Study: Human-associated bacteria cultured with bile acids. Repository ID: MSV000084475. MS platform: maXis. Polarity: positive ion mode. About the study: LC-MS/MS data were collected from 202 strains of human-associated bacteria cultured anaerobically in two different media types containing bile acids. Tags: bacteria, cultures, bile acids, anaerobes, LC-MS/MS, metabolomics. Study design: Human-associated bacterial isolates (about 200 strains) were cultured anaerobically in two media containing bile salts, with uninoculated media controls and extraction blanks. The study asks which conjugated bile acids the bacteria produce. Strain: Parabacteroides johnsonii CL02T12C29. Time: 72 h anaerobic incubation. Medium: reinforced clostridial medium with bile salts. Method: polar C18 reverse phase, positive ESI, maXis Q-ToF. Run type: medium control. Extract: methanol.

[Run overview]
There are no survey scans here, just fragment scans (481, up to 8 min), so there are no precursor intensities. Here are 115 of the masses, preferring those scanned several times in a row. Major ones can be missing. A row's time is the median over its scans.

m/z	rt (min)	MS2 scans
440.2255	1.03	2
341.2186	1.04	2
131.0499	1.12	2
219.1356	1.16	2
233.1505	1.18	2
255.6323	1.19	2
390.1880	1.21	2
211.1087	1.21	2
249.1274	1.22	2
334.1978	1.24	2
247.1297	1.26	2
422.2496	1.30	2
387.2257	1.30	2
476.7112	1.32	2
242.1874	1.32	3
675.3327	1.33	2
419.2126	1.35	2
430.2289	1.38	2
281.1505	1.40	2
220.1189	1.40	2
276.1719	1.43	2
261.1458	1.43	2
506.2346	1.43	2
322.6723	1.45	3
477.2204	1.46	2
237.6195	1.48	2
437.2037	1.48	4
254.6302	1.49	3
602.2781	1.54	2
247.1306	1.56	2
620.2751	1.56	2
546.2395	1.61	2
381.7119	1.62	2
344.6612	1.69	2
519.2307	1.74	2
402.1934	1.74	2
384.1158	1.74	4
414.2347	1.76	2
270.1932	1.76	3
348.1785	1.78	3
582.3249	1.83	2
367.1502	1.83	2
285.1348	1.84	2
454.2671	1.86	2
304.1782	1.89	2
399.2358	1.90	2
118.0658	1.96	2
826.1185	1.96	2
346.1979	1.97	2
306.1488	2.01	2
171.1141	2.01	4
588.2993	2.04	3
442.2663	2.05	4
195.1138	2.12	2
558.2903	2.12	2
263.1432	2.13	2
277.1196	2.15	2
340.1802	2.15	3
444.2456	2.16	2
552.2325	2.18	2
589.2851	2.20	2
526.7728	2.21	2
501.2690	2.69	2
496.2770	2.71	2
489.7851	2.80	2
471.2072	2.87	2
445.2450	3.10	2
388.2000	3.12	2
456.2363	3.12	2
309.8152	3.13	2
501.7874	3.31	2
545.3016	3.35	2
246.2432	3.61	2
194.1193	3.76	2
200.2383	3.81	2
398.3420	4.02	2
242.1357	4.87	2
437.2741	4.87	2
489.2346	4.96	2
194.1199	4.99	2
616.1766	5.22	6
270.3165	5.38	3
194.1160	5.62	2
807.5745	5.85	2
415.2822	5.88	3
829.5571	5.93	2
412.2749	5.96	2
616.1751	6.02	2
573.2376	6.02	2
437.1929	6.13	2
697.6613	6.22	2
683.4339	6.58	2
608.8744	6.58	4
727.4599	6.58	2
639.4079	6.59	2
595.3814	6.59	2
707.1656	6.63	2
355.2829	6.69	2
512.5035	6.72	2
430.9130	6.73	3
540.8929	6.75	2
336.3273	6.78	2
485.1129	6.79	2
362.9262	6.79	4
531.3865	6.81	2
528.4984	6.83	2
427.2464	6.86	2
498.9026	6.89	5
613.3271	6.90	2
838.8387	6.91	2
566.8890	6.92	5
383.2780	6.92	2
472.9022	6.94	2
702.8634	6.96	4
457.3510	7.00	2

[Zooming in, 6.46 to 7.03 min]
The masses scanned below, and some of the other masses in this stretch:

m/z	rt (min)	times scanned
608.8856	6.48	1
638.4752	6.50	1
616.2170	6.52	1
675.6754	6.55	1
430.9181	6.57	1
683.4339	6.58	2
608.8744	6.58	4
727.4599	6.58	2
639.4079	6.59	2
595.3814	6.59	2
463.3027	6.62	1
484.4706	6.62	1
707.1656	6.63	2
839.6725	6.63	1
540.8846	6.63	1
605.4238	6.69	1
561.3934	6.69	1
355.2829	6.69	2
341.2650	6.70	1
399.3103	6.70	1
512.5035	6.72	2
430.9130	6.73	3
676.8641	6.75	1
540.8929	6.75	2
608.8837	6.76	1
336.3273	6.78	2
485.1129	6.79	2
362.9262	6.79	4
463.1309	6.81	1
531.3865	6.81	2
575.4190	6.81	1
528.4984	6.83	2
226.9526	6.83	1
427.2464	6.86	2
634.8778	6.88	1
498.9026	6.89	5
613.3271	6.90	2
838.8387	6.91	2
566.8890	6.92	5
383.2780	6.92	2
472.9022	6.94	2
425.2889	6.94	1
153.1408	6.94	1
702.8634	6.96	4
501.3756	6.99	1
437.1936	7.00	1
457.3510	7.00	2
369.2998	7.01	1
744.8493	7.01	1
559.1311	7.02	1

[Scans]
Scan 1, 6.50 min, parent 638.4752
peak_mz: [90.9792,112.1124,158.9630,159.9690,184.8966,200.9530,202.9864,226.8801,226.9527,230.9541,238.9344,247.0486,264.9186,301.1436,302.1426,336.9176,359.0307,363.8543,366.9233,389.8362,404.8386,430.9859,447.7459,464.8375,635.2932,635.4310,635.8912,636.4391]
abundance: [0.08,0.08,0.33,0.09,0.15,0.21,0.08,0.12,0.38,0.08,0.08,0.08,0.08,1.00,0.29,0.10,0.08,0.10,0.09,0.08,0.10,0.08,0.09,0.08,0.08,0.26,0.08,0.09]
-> Ion formula probably C33H69NO8P+. This scan alone may not settle the call. Some main peaks are unassigned, so the spectrum may be mixed.

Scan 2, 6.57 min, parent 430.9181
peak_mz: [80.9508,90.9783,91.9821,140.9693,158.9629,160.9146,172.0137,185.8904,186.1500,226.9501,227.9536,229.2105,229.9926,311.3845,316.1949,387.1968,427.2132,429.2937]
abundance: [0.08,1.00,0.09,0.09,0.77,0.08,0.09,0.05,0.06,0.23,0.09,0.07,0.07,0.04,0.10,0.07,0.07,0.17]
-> Reads as inorganic or metal-containing ion. (p = 0.80)

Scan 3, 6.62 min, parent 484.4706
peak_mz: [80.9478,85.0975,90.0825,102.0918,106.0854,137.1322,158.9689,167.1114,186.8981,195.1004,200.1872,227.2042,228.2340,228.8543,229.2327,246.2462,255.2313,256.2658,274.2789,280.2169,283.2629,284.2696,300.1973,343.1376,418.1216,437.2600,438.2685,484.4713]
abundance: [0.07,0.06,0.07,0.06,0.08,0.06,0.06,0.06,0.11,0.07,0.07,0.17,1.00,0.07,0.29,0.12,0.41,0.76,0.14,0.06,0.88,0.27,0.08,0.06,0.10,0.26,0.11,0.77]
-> Composition C30H62NO3+; not identified further. This scan alone may not settle the call.

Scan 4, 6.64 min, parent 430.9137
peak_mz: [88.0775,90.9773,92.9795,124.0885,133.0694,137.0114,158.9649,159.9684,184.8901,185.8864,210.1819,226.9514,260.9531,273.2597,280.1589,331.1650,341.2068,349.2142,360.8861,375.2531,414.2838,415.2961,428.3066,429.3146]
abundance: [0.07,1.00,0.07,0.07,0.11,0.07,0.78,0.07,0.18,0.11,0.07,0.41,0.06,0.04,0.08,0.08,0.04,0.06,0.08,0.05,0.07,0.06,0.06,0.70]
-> Reads as salt cluster ion. (p = 0.80)

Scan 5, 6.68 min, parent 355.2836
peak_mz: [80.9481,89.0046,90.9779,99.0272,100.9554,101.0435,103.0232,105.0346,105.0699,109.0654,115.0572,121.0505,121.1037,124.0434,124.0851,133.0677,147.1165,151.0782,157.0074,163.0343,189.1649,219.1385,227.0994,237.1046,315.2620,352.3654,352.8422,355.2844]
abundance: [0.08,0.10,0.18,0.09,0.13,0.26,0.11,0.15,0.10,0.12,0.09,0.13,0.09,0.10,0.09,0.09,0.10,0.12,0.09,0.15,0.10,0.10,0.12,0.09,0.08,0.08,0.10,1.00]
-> Ion formula probably C21H39O4+. This scan alone may not settle the call.

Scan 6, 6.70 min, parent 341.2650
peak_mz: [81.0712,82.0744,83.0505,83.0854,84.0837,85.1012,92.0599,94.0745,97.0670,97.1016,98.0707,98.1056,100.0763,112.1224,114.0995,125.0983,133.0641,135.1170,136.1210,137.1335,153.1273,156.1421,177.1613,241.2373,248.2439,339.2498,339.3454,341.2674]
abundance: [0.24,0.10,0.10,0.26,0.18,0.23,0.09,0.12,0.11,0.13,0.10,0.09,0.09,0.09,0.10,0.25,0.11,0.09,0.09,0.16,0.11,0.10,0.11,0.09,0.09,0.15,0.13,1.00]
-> By mass alone: 135.1170 C10H15+, 100.0763 C5H10NO+, 98.0707 C4H8N3+, 97.1016 C7H13+, 85.1012 C6H13+, 83.0854 C6H11+.

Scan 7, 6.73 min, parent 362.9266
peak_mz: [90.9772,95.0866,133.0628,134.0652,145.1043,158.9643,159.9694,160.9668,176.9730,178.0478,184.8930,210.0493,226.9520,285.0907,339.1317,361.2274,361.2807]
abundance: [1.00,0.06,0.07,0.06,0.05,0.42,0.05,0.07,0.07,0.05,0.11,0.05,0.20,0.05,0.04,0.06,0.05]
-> Reads as salt cluster ion. (p = 0.80)

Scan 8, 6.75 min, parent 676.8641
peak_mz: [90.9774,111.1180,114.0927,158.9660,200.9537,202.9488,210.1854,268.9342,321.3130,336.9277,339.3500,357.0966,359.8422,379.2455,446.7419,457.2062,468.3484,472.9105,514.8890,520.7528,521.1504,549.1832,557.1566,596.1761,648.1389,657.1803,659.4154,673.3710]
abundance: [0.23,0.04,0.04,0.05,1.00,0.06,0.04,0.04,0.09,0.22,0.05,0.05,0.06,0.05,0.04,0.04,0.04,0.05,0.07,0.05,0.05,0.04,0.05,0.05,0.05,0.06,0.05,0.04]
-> Reads as inorganic or metal-containing ion. This scan alone may not settle the call. (p = 0.78)

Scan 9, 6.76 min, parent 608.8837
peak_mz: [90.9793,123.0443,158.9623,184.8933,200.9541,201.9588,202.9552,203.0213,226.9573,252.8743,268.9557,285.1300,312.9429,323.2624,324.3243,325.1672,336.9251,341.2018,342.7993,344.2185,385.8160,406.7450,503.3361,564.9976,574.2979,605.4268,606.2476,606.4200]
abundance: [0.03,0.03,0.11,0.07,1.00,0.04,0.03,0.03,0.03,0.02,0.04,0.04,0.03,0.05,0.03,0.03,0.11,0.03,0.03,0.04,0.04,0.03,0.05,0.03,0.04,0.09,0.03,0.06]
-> Reads as inorganic or metal-containing ion. This scan alone may not settle the call. (p = 0.78)

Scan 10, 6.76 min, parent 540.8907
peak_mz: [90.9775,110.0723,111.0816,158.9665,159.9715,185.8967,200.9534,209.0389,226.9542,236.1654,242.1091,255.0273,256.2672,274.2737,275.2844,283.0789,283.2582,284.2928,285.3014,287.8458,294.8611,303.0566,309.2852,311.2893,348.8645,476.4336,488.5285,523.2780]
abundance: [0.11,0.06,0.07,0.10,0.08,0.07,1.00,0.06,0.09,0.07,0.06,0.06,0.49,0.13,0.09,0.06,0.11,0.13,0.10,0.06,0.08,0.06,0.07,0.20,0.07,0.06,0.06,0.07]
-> Reads as inorganic or metal-containing ion. This scan alone may not settle the call. (p = 0.78)

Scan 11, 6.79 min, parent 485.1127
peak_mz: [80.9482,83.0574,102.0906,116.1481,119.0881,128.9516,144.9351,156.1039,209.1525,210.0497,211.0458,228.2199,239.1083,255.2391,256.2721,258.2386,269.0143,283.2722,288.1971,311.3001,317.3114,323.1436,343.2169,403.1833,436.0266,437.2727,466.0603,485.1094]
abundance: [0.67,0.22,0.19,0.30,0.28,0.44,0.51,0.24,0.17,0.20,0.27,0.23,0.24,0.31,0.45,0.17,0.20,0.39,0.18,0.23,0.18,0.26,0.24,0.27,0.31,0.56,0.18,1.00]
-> Ion formula probably C23H21F3N2NaO3S+. Another ion of the same compound would help confirm this. Some main peaks are unassigned, so the spectrum may be mixed.

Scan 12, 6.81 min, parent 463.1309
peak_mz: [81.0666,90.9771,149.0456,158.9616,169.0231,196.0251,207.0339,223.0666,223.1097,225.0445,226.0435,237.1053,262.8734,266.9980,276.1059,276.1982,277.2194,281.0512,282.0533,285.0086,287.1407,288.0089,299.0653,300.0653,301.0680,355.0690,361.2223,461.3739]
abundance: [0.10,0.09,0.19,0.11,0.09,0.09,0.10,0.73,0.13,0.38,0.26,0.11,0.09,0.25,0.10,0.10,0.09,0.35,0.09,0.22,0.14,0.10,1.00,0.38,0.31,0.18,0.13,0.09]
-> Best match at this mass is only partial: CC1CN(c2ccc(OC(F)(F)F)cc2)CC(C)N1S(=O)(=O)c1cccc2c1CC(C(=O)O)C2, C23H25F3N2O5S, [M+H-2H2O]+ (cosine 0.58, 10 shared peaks).

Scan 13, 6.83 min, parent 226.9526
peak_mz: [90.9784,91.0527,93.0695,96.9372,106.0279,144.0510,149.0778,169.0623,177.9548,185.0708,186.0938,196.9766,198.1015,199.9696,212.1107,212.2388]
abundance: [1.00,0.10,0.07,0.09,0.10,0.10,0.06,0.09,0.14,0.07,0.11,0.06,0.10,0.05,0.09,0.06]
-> Reads as salt cluster ion. This scan alone may not settle the call. (p = 0.95)

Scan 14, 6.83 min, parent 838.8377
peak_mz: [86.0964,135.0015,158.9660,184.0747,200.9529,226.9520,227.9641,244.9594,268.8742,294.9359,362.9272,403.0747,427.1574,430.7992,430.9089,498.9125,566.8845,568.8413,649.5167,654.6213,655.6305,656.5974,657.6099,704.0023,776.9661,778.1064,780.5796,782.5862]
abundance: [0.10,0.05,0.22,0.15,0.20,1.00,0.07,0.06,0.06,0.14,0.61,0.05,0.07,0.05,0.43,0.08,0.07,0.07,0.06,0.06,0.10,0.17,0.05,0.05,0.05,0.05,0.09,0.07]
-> Reads as salt cluster ion. This scan alone may not settle the call. (p = 0.71)

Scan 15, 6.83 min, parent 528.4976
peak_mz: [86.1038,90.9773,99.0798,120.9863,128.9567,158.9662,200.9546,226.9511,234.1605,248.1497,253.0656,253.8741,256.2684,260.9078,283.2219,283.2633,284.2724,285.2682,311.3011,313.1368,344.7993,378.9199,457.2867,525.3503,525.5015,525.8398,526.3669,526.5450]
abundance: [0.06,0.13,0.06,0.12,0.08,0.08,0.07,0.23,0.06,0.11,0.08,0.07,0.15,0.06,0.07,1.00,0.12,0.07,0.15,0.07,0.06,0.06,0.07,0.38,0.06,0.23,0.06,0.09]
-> Ion formula probably C32H66NO4+. Some main peaks are unassigned, so the spectrum may be mixed.

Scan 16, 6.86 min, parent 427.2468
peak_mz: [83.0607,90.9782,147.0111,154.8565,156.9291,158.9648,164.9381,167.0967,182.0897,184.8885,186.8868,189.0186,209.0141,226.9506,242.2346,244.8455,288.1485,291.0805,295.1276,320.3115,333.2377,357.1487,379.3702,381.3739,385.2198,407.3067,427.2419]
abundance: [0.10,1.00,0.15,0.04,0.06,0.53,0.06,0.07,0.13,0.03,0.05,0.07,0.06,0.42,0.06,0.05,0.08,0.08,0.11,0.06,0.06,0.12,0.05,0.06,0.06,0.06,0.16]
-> Ion formula probably C24H36NaO5+. This scan alone may not settle the call.

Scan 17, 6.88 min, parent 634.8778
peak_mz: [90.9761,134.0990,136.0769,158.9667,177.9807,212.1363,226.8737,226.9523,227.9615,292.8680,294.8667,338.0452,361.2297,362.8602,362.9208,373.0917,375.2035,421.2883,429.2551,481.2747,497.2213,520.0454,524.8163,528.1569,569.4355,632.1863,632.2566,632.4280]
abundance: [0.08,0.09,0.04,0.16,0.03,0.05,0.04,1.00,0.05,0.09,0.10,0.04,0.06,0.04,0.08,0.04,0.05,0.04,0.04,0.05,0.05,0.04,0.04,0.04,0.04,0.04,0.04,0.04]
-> Reads as salt cluster ion. This scan alone may not settle the call. (p = 0.78)

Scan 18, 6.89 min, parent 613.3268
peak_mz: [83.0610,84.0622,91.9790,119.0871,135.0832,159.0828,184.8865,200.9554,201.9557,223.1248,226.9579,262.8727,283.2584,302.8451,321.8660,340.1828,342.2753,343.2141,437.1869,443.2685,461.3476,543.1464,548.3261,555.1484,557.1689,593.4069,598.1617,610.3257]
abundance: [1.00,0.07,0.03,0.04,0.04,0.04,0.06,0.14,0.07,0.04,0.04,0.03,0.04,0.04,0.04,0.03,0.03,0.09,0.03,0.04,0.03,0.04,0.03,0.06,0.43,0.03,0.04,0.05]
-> Ion formula probably C34H37N12+. This scan alone may not settle the call. (p = 0.76).
Annotated peaks: 443.2685 C25H31N8+ loss of C9H6N4 | 83.0610 C4H7N2+

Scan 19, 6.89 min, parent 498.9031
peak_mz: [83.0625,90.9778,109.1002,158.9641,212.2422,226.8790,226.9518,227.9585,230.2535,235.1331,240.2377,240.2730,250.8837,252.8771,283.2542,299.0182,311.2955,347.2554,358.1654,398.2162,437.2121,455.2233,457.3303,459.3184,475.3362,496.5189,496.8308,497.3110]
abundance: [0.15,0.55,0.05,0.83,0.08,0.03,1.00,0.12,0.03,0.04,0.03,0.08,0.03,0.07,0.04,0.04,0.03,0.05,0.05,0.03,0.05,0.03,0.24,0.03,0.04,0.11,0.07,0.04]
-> Reads as salt cluster ion. (p = 0.80)

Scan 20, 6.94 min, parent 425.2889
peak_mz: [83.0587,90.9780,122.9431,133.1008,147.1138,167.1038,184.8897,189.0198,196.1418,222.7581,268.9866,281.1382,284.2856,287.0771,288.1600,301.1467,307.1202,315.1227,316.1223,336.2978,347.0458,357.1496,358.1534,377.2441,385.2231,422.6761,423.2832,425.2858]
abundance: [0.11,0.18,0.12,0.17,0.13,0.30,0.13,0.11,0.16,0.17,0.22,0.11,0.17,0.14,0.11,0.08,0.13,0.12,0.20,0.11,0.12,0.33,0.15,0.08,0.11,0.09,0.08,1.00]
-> Ion formula probably C22H42NaO6+. This scan alone may not settle the call.

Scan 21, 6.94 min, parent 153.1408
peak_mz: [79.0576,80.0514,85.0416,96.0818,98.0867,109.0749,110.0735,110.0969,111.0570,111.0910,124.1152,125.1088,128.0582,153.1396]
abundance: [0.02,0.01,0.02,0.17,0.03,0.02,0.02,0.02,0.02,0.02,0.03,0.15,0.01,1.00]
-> Losses from the precursor: C2H4 to 125.1088. By mass alone: 110.0969 C7H12N+.

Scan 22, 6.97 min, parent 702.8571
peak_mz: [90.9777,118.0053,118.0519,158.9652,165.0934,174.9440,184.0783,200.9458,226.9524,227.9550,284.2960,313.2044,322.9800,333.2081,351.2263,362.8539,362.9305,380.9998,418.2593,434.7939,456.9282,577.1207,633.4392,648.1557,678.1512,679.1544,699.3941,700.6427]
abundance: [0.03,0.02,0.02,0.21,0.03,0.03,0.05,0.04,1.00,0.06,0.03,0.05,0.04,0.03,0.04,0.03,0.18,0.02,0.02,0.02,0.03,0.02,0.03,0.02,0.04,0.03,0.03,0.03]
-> Reads as salt cluster ion (C7H14O21P2Na9+). This scan alone may not settle the call. (p = 0.80)

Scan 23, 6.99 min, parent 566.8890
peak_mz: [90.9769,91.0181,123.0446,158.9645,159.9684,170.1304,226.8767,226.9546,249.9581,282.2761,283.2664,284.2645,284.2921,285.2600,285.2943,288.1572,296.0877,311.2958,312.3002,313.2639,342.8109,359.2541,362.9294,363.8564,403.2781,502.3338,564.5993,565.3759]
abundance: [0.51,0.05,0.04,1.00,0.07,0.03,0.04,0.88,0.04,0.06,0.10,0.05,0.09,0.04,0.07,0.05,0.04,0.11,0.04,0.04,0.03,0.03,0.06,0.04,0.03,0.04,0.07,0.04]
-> Reads as salt cluster ion. (p = 0.80)

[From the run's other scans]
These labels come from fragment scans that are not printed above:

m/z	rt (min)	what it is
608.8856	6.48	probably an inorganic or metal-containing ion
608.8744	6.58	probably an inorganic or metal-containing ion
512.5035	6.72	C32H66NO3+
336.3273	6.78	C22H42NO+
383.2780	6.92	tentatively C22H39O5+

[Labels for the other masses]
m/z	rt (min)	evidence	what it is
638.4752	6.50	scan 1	tentatively C33H69NO8P+ (the spectrum may be mixed)
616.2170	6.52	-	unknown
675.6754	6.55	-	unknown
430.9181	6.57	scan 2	probably an inorganic or metal-containing ion
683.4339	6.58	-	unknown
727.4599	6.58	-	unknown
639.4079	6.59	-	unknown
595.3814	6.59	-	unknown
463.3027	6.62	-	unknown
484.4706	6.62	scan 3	probably C30H62NO3+
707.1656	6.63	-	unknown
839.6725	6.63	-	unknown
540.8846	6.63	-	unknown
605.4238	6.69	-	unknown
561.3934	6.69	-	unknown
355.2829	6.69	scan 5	tentatively C21H39O4+
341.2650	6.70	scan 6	unknown
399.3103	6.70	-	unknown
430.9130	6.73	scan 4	probably a salt cluster ion
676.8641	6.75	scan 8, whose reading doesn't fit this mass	unknown
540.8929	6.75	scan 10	probably an inorganic or metal-containing ion
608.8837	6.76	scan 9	probably an inorganic or metal-containing ion
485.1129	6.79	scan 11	tentatively C23H21F3N2NaO3S+ (the spectrum may be mixed)
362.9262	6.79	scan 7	probably a salt cluster ion
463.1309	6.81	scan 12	unknown
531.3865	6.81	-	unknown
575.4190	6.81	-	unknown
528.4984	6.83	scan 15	tentatively C32H66NO4+ (the spectrum may be mixed)
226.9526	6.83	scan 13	probably a salt cluster ion
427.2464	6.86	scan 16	tentatively C24H36NaO5+
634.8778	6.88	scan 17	probably a salt cluster ion
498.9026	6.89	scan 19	probably a salt cluster ion
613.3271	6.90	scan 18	tentatively C34H37N12+
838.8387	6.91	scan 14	probably a salt cluster ion
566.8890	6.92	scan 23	probably a salt cluster ion
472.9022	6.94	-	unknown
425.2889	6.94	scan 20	tentatively C22H42NaO6+
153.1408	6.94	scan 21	unknown
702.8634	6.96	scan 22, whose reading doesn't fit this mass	unknown
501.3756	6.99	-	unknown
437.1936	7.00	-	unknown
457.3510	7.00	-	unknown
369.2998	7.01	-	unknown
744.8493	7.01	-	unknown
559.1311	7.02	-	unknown